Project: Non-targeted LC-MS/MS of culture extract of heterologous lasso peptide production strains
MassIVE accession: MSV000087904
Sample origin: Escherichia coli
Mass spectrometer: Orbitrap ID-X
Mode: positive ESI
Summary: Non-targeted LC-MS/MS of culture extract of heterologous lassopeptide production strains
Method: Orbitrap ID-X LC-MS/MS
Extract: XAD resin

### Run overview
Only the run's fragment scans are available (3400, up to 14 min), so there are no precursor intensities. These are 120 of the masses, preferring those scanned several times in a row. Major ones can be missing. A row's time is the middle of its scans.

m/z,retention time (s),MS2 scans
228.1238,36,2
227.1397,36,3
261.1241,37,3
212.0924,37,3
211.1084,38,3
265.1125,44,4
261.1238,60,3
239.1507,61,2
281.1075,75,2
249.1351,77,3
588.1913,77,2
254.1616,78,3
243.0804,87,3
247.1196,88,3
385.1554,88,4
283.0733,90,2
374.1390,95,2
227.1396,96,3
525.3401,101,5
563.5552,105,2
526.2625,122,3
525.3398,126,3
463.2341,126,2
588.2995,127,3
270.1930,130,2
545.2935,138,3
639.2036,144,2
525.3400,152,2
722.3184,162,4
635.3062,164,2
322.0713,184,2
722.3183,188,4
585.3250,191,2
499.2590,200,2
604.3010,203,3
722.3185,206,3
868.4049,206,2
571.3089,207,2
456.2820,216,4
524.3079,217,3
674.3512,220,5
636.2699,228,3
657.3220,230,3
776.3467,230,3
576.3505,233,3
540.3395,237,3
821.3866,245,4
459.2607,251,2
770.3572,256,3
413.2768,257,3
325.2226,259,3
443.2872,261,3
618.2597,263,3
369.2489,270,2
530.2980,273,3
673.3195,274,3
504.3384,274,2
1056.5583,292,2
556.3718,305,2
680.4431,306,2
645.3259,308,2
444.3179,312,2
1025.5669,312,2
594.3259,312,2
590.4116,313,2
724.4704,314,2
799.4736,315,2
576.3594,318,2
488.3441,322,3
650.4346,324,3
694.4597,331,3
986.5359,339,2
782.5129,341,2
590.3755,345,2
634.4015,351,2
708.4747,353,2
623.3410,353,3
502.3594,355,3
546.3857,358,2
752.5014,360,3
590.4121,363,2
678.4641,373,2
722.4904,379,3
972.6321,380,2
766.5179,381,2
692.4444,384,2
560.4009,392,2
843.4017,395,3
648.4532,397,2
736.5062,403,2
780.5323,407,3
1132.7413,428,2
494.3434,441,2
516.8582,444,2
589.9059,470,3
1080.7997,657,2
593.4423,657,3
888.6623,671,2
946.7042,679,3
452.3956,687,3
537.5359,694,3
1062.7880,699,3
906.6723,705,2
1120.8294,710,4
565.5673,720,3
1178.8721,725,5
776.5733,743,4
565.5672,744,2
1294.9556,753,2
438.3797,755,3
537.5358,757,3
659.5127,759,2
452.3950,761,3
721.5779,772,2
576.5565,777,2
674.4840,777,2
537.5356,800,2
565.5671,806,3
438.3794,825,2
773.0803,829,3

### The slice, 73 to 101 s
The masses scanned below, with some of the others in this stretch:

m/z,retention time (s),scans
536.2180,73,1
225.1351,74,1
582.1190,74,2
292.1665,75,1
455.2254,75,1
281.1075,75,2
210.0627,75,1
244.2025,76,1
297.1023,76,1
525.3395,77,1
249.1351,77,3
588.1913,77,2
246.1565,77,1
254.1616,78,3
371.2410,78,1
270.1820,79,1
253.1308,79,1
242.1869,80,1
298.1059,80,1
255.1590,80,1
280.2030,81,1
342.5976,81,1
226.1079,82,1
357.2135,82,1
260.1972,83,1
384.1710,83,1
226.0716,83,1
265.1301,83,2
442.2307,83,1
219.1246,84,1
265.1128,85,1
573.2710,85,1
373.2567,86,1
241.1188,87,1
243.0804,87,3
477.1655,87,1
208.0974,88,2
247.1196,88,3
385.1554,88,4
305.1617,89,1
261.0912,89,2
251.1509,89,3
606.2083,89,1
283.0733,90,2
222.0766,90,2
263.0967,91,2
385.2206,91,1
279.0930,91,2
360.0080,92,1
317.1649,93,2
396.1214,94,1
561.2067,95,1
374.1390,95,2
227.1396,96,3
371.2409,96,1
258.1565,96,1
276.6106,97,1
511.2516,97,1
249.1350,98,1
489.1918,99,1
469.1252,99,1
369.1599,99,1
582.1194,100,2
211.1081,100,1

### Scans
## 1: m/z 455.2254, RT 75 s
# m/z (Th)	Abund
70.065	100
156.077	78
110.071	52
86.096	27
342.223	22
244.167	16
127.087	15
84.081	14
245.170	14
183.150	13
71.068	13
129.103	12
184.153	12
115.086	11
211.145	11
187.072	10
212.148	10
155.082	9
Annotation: Best ion formula, uncertain: C19H31N6O7+. Another ion of the same compound would help confirm this. Estimated probability 0.68.
Peak assignments:
  211.145 = C11H19N2O2+
  187.072 = C7H11N2O4+
  183.150 = C10H19N2O+
  156.077 = C6H10N3O2+
  155.082 = C7H11N2O2+
  129.103 = C6H13N2O+
  127.087 = C6H11N2O+
  115.086 = C5H11N2O+
  110.071 = C5H8N3+
  86.096 = C5H12N+
  84.081 = C5H10N+
  70.065 = C4H8N+

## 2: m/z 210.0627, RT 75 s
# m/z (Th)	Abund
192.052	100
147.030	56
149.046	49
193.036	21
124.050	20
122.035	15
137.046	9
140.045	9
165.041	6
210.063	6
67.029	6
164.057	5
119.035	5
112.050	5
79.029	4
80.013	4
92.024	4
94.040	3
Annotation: C7H8N5O3+; most likely C7H7N5O3 as [M+H]+. No structure assigned. Estimated probability 0.99.
Peak assignments:
  210.063 = C7H8N5O3+ (precursor)
  193.036 = C7H5N4O3+
  192.052 = C7H6N5O2+
  165.041 = C6H5N4O2+
  164.057 = C6H6N5O+
  149.046 = C6H5N4O+
  140.045 = C5H6N3O2+
  137.046 = C5H5N4O+
  124.050 = C5H6N3O+
  122.035 = C5H4N3O+
  119.035 = C5H3N4+
  112.050 = C4H6N3O+
  67.029 = C3H3N2+

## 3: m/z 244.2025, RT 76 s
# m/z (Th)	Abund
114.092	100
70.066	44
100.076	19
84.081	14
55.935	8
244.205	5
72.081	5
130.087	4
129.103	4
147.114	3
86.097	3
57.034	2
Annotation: The ion is C12H26N3O2+. Estimated probability 0.95.
Peak assignments:
  244.205 = C12H26N3O2+ (precursor)
  114.092 = C6H12NO+
  100.076 = C5H10NO+
  84.081 = C5H10N+
  72.081 = C4H10N+
  70.066 = C4H8N+

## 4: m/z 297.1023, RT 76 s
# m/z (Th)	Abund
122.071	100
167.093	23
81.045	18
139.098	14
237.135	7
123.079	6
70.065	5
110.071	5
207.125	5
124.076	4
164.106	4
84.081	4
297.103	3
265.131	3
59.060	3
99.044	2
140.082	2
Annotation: Best ion formula, uncertain: C12H17N4O3S+. This scan alone may not settle the call. Estimated probability 0.73.
Peak assignments:
  297.103 = C12H17N4O3S+ (precursor)
  237.135 = C11H17N4O2+
  207.125 = C10H15N4O+
  167.093 = C7H11N4O+
  139.098 = C6H11N4+
  122.071 = C6H8N3+
  110.071 = C5H8N3+
  81.045 = C4H5N2+
  70.065 = C4H8N+

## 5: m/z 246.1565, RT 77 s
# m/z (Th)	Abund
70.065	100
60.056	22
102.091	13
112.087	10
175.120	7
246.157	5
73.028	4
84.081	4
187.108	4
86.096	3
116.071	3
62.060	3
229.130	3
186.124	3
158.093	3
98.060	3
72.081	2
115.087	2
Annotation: Level 3: related to the [M+H]+ ion of 2-(2-amino-5-carbamimidamidopentanamido)-3-methylpentanoic acid, CCC(C)C(NC(=O)C(N)CCCN=C(N)N)C(=O)O, with -C3H6 (-42.0470 Da). (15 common, 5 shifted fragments) Formula C9H19N5O3, [M+H]+. The link is tentative.
Peak assignments:
  246.157 = C9H20N5O3+ (precursor)
  229.130 = C9H17N4O3+
  187.108 = C8H15N2O3+
  186.124 = C8H16N3O2+
  175.120 = C6H15N4O2+
  158.093 = C6H12N3O2+
  116.071 = C5H10NO2+
  115.087 = C5H11N2O+
  112.087 = C5H10N3+
  98.060 = C5H8NO+
  86.096 = C5H12N+
  84.081 = C5H10N+
  72.081 = C4H10N+
  70.065 = C4H8N+

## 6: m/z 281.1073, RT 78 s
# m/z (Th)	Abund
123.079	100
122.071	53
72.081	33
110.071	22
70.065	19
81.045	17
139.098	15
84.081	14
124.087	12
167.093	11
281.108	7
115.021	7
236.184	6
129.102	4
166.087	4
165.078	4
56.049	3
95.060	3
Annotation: [M+H]+ of C12H16N4O2S, probably Cc1ncc(Cn2c(C)c(CCO)sc2=O)c(N)n1. Estimated probability 0.73.
Structure candidates for C12H16N4O2S [M+H]+, most likely first:
  Cc1ncc(Cn2c(C)c(CCO)sc2=O)c(N)n1: 73%
  none of these: 27%
Peak assignments:
  281.108 = C12H17N4O2S+ (precursor)
  167.093 = C7H11N4O+
  166.087 = C9H12NO2+
  139.098 = C6H11N4+
  129.102 = C6H13N2O+
  124.087 = C6H10N3+
  123.079 = C6H9N3+•
  122.071 = C6H8N3+
  115.021 = C5H7OS+
  110.071 = C5H8N3+
  84.081 = C5H10N+
  81.045 = C4H5N2+
  72.081 = C4H10N+
  70.065 = C4H8N+

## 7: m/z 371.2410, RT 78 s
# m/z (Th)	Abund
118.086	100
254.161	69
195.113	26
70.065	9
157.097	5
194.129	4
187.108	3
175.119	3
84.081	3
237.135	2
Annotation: By mass alone: 118.086 C5H12NO2+, 70.065 C4H8N+.

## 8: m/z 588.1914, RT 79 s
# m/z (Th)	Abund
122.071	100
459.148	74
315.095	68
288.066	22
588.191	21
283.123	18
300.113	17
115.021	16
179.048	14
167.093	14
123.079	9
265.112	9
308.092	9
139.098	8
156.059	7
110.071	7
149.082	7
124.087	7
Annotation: C22H34N7O8S2+; most likely C22H33N7O8S2 as [M+H]+. No structure assigned. Estimated probability 0.87.
Structure candidates for C22H33N7O8S2 [M+H]+, most likely first:
  CC(=C(CCO)SSCC(NC(=O)CCC(N)C(=O)O)C(=O)NCC(=O)O)N(C=O)Cc1cnc(C)nc1N (in silico): 15%
  none of these: 85%
Peak assignments:
  588.191 = C22H34N7O8S2+ (precursor)
  459.148 = C17H27N6O5S2+
  265.112 = C12H17N4OS+
  167.093 = C7H11N4O+
  156.059 = C6H10N3S+
  149.082 = C7H9N4+
  139.098 = C6H11N4+
  124.087 = C6H10N3+
  122.071 = C6H8N3+
  115.021 = C5H7OS+
  110.071 = C5H8N3+

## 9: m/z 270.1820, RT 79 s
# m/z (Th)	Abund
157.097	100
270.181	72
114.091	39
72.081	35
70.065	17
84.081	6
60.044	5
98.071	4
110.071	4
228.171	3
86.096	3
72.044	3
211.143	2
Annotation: Ranked ion formulas (unconfirmed): C13H24N3O3+, score 0.60. If right, neutral C13H23N3O3, [M+H]+. Under C13H24N3O3+: fragments: 157.097 C7H13N2O2+, 114.091 C6H12NO+, 98.071 C4H8N3+, 84.081 C5H10N+, 72.081 C4H10N+, 70.065 C4H8N+, 60.044 C2H6NO+.

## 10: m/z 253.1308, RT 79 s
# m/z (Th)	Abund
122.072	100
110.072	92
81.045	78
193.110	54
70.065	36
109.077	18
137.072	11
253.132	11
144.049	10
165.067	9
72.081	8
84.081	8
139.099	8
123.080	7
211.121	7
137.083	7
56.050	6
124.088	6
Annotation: Best ion formula, uncertain: C11H17N4O3+. Another ion of the same compound would help confirm this. Estimated probability 0.61.
Peak assignments:
  253.132 = C11H17N4O3+ (precursor)
  137.083 = C6H9N4+
  137.072 = C7H9N2O+
  124.088 = C6H10N3+
  123.080 = C8H11O+
  122.072 = C6H8N3+
  110.072 = C5H8N3+
  109.077 = C6H9N2+
  84.081 = C5H10N+
  81.045 = C4H5N2+
  72.081 = C4H10N+
  70.065 = C4H8N+
  56.050 = C3H6N+

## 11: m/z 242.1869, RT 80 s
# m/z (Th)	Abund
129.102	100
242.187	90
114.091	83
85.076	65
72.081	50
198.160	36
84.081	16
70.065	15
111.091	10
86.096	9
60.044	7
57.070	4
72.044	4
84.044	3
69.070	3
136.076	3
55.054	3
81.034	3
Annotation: Best ion formula, uncertain: C12H24N3O2+. Estimated probability 0.71.
Peak assignments:
  242.187 = C12H24N3O2+ (precursor)
  198.160 = C10H20N3O+
  129.102 = C6H13N2O+
  114.091 = C6H12NO+
  111.091 = C6H11N2+
  86.096 = C5H12N+
  85.076 = C4H9N2+
  84.081 = C5H10N+
  72.081 = C4H10N+
  70.065 = C4H8N+
  60.044 = C2H6NO+
  57.070 = C4H9+

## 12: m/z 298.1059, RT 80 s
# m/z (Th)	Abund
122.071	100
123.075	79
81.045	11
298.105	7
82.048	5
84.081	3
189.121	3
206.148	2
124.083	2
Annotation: By mass alone: 122.071 C6H8N3+, 81.045 C4H5N2+. Ranked ion formulas (unconfirmed): C13H12N7O2+, score 0.09.

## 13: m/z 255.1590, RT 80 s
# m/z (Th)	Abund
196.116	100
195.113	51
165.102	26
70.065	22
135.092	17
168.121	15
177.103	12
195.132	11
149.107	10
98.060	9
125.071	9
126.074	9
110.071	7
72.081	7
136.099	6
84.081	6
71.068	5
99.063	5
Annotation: By mass alone: 149.107 C9H13N2+, 135.092 C8H11N2+, 110.071 C5H8N3+, 84.081 C5H10N+, 72.081 C4H10N+, 70.065 C4H8N+. Possible markers: 70.065 (proline immonium).

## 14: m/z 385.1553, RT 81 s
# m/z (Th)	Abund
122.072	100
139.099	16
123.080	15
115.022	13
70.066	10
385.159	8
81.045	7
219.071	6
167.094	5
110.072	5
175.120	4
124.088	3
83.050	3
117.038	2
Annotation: By mass alone: 81.045 C4H5N2+, 70.066 C4H8N+.

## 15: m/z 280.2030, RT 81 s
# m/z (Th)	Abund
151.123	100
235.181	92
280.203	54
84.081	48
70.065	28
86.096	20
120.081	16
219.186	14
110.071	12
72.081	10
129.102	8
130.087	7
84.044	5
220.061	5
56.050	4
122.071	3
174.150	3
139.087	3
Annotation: Best ion formula, uncertain: C15H26N3O2+. Estimated probability 0.61.
Peak assignments:
  280.203 = C15H26N3O2+ (precursor)
  235.181 = C14H23N2O+
  219.186 = C14H23N2+
  151.123 = C9H15N2+
  130.087 = C6H12NO2+
  129.102 = C6H13N2O+
  120.081 = C8H10N+
  110.071 = C5H8N3+
  86.096 = C5H12N+
  84.081 = C5H10N+
  84.044 = C4H6NO+
  72.081 = C4H10N+
  70.065 = C4H8N+
  56.050 = C3H6N+

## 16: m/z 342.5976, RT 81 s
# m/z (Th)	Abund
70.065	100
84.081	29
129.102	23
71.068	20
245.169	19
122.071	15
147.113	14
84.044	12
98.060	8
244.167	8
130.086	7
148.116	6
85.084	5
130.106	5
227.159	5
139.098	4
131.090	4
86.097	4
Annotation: By mass alone: 130.086 C6H12NO2+, 129.102 C6H13N2O+, 122.071 C6H8N3+, 98.060 C5H8NO+, 84.081 C5H10N+, 84.044 C4H6NO+, 70.065 C4H8N+. Possible markers: 84.081 (lysine or pipecolate immonium), 70.065 (proline immonium).

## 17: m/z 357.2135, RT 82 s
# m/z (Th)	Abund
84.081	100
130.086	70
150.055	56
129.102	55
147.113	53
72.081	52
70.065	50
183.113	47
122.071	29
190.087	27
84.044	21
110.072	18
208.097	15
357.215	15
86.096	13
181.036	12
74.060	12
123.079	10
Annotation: The ion is C16H29N4O5+. Estimated probability 1.00.
Peak assignments:
  357.215 = C16H29N4O5+ (precursor)
  208.097 = C11H14NO3+
  190.087 = C11H12NO2+
  183.113 = C9H15N2O2+
  181.036 = C6H5N4O3+
  150.055 = C8H8NO2+
  147.113 = C6H15N2O2+
  130.086 = C6H12NO2+
  129.102 = C6H13N2O+
  122.071 = C6H8N3+
  110.072 = C5H8N3+
  86.096 = C5H12N+
  84.081 = C5H10N+
  84.044 = C4H6NO+
  74.060 = C3H8NO+
  72.081 = C4H10N+
  70.065 = C4H8N+

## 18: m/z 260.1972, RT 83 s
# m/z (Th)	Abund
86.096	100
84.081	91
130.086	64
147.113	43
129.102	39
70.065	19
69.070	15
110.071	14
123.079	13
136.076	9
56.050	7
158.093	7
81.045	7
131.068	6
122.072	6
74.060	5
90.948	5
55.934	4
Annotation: The ion is C12H26N3O3+. Estimated probability 1.00.
Peak assignments:
  158.093 = C6H12N3O2+
  147.113 = C6H15N2O2+
  136.076 = C8H10NO+
  130.086 = C6H12NO2+
  129.102 = C6H13N2O+
  123.079 = C6H9N3+•
  122.072 = C6H8N3+
  110.071 = C5H8N3+
  86.096 = C5H12N+
  84.081 = C5H10N+
  81.045 = C4H5N2+
  74.060 = C3H8NO+
  70.065 = C4H8N+
  69.070 = C5H9+
  56.050 = C3H6N+

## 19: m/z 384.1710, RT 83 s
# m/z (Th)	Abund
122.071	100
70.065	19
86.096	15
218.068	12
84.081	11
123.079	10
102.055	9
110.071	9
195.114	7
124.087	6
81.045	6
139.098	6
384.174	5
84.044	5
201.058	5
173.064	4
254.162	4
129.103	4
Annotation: By mass alone: 139.098 C6H11N4+, 124.087 C6H10N3+, 122.071 C6H8N3+, 110.071 C5H8N3+, 102.055 C4H8NO2+, 86.096 C5H12N+, 84.081 C5H10N+, 84.044 C4H6NO+, 81.045 C4H5N2+, 70.065 C4H8N+. Possible markers: 86.096 (leucine or isoleucine immonium), 70.065 (proline immonium). Ranked ion formulas (unconfirmed): C16H26N5O4S+, score 0.16.

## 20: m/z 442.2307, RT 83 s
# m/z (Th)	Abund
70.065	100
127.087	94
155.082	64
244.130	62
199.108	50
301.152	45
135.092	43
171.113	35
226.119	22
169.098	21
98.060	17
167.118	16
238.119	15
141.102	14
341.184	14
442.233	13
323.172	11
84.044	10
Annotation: C19H32N5O7+; most likely C19H31N5O7 as [M+H]+. No structure assigned. Estimated probability 0.90. Class: Polypeptides. This scan alone may not settle the call.
Peak assignments:
  442.233 = C19H32N5O7+ (precursor)
  323.172 = C15H23N4O4+
  301.152 = C14H23NO6+•
  244.130 = C10H18N3O4+
  238.119 = C11H16N3O3+
  226.119 = C10H16N3O3+
  199.108 = C9H15N2O3+
  171.113 = C8H15N2O2+
  169.098 = C8H13N2O2+
  167.118 = C9H15N2O+
  155.082 = C7H11N2O2+
  141.102 = C7H13N2O+
  135.092 = C8H11N2+
  127.087 = C6H11N2O+
  98.060 = C5H8NO+
  84.044 = C4H6NO+
  70.065 = C4H8N+

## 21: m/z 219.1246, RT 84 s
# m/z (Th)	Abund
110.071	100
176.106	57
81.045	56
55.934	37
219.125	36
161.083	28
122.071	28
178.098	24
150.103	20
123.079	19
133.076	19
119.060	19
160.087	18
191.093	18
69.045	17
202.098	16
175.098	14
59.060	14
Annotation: Best ion formula, uncertain: C11H15N4O+. Estimated probability 0.75.
Peak assignments:
  219.125 = C11H15N4O+ (precursor)
  202.098 = C11H12N3O+
  191.093 = C9H11N4O+
  178.098 = C9H12N3O+
  175.098 = C9H11N4+
  161.083 = C8H9N4+
  160.087 = C9H10N3+
  150.103 = C8H12N3+
  123.079 = C6H9N3+•
  122.071 = C6H8N3+
  119.060 = C7H7N2+
  110.071 = C5H8N3+
  81.045 = C4H5N2+
  69.045 = C3H5N2+
  59.060 = C2H7N2+

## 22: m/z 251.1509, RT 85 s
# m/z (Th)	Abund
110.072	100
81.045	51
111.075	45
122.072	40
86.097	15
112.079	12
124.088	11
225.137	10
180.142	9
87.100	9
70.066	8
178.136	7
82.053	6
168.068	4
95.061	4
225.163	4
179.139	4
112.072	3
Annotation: Best ion formula, uncertain: C12H19N4O2+. Estimated probability 0.52.
Peak assignments:
  124.088 = C6H10N3+
  122.072 = C6H8N3+
  110.072 = C5H8N3+
  86.097 = C5H12N+
  81.045 = C4H5N2+
  70.066 = C4H8N+

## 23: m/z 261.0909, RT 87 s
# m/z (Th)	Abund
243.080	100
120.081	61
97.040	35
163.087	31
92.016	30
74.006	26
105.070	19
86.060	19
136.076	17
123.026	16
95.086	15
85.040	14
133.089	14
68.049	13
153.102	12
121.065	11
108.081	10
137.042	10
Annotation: C10H17N2O4S+; most likely C10H16N2O4S as [M+H]+. No structure assigned. Estimated probability 0.96.
Structure candidates for C10H16N2O4S [M+H]+, most likely first:
  Biotin sulfoxide, O=C(O)CCCCC1C2NC(=O)NC2C[S+]1[O-]: 42%
  O=C(O)CCCCC1SC(O)C2NC(=O)NC12: 4%
  O=C(O)CCCCC1SCC2NC(=O)NC21O: 4%
  none of these: 50%
Peak assignments:
  243.080 = C10H15N2O3S+
  163.087 = C9H11N2O+
  153.102 = C8H13N2O+
  137.042 = C8H9S+
  136.076 = C8H10NO+
  123.026 = C7H7S+
  121.065 = C8H9O+
  120.081 = C8H10N+
  108.081 = C7H10N+
  105.070 = C8H9+
  97.040 = C4H5N2O+
  95.086 = C7H11+
  92.016 = C2H6NOS+
  86.060 = C4H8NO+
  85.040 = C3H5N2O+
  74.006 = C2H4NS+
  68.049 = C4H6N+

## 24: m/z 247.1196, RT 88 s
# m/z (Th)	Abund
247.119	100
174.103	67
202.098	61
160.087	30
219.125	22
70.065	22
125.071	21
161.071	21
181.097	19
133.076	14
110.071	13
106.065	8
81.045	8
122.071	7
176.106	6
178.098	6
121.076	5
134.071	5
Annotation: C12H15N4O2+; most likely C12H14N4O2 as [M+H]+. No structure assigned. Estimated probability 0.91.
Peak assignments:
  247.119 = C12H15N4O2+ (precursor)
  219.125 = C11H15N4O+
  202.098 = C11H12N3O+
  181.097 = C9H13N2O2+
  178.098 = C9H12N3O+
  174.103 = C10H12N3+
  161.071 = C9H9N2O+
  160.087 = C9H10N3+
  134.071 = C7H8N3+
  125.071 = C6H9N2O+
  122.071 = C6H8N3+
  121.076 = C7H9N2+
  110.071 = C5H8N3+
  106.065 = C7H8N+
  81.045 = C4H5N2+
  70.065 = C4H8N+

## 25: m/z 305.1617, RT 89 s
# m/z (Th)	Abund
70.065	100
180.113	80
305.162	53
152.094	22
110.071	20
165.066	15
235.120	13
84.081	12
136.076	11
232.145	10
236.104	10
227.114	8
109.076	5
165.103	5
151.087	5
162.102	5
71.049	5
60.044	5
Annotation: Best ion formula, uncertain: C15H21N4O3+. Estimated probability 0.82.
Peak assignments:
  305.162 = C15H21N4O3+ (precursor)
  236.104 = C11H14N3O3+
  235.120 = C11H15N4O2+
  232.145 = C13H18N3O+
  227.114 = C9H15N4O3+
  180.113 = C9H14N3O+
  165.103 = C9H13N2O+
  165.066 = C8H9N2O2+
  162.102 = C9H12N3+
  152.094 = C8H12N2O+•
  151.087 = C8H11N2O+
  136.076 = C8H10NO+
  110.071 = C5H8N3+
  109.076 = C6H9N2+
  84.081 = C5H10N+
  71.049 = C4H7O+
  70.065 = C4H8N+
  60.044 = C2H6NO+

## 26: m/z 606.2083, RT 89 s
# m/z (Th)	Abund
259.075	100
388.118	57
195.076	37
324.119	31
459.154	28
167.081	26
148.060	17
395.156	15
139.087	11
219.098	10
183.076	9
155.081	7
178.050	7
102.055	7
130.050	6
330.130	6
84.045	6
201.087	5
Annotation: C23H36N5O12S+; most likely C23H35N5O12S as [M+H]+. No structure assigned. Estimated probability 0.90. Class: Polypeptides.
Structure candidates for C23H35N5O12S [M+H]+, most likely first:
  CC(NC(=O)C(CCC(=O)O)NC(=O)C(CCS(C)=O)NC(=O)C1CCC(=O)N1)C(=O)NC(CCC(=O)O)C(=O)O (in silico): 21%
  none of these: 79%
Peak assignments:
  388.118 = C15H22N3O7S+
  330.130 = C13H20N3O7+
  324.119 = C14H18N3O6+
  219.098 = C8H15N2O5+
  201.087 = C8H13N2O4+
  195.076 = C9H11N2O3+
  183.076 = C8H11N2O3+
  178.050 = C9H8NO3+
  167.081 = C8H11N2O2+
  155.081 = C7H11N2O2+
  148.060 = C5H10NO4+
  139.087 = C7H11N2O+
  130.050 = C5H8NO3+
  102.055 = C4H8NO2+
  84.045 = C4H6NO+

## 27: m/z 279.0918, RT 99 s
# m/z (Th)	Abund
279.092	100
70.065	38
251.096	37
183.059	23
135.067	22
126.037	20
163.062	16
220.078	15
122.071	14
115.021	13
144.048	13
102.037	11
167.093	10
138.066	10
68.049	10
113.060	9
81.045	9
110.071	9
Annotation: Best ion formula, uncertain: C12H15N4O2S+. Estimated probability 0.53.
Peak assignments:
  279.092 = C12H15N4O2S+ (precursor)
  251.096 = C11H15N4OS+
  183.059 = C8H11N2OS+
  167.093 = C7H11N4O+
  163.062 = C7H7N4O+
  144.048 = C6H10NOS+
  138.066 = C6H8N3O+
  135.067 = C6H7N4+
  126.037 = C6H8NS+
  122.071 = C6H8N3+
  115.021 = C5H7OS+
  113.060 = C6H9O2+
  110.071 = C5H8N3+
  102.037 = C4H8NS+
  81.045 = C4H5N2+
  70.065 = C4H8N+
  68.049 = C4H6N+

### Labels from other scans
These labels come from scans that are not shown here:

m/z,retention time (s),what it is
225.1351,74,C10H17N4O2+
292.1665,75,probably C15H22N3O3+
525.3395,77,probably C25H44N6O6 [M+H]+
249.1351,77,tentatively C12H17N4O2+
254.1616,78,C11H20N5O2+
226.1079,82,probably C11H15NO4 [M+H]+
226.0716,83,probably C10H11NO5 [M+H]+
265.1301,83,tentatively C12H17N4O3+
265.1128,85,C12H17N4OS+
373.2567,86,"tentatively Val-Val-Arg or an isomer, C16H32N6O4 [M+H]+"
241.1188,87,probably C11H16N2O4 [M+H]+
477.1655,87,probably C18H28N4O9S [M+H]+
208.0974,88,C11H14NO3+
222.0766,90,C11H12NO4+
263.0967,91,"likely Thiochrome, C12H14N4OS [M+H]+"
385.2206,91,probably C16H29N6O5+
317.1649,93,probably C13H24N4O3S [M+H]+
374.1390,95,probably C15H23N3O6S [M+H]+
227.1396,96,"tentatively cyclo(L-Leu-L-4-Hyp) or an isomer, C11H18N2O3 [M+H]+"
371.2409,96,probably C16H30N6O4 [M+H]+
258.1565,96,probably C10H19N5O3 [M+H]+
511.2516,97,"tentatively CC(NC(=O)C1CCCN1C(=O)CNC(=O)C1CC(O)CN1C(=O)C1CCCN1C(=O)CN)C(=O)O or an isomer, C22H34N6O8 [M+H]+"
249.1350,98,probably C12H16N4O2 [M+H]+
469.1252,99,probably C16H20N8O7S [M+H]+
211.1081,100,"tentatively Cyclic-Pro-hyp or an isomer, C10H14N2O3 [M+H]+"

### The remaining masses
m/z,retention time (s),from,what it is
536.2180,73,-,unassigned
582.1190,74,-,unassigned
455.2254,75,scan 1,tentatively C19H31N6O7+
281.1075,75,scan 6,"likely Cc1ncc(Cn2c(C)c(CCO)sc2=O)c(N)n1, C12H16N4O2S [M+H]+"
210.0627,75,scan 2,probably C7H7N5O3 [M+H]+
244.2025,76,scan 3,C12H26N3O2+
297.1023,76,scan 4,tentatively C12H17N4O3S+
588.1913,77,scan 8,probably C22H33N7O8S2 [M+H]+
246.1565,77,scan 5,probably C9H19N5O3 [M+H]+
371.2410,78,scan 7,unassigned
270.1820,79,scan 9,unassigned
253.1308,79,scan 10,tentatively C11H17N4O3+
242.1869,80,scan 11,tentatively C12H24N3O2+
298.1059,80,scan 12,unassigned
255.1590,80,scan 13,unassigned
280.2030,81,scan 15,tentatively C15H26N3O2+
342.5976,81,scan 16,unassigned
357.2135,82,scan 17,C16H29N4O5+
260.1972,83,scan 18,C12H26N3O3+
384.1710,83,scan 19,unassigned
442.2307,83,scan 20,probably C19H31N5O7 [M+H]+
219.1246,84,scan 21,tentatively C11H15N4O+
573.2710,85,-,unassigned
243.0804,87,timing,probably [M+H-H2O]+ of the molecule that gives 261.0912 (C10H16N2O4S)
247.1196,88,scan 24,probably C12H14N4O2 [M+H]+
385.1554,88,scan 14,unassigned
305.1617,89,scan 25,tentatively C15H21N4O3+
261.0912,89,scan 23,probably C10H16N2O4S [M+H]+
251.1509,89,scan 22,tentatively C12H19N4O2+
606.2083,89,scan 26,probably C23H35N5O12S [M+H]+
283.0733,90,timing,probably [M+Na]+ of the molecule that gives 261.0912 (C10H16N2O4S)
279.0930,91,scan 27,tentatively C12H15N4O2S+
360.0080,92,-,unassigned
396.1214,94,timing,probably [M+Na]+ of the molecule that gives 374.1390 (C15H23N3O6S)
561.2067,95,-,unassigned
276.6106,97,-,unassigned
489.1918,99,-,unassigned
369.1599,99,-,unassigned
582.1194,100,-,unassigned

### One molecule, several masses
- At 89 s, 3 masses probably come from one molecule, C10H16N2O4S: 261.0912 [M+H]+, 283.0733 [M+Na]+ and 243.0804 [M+H-H2O]+.
- At 95 s, 2 masses probably come from one molecule, C15H23N3O6S: 374.1390 [M+H]+ and 396.1214 [M+Na]+.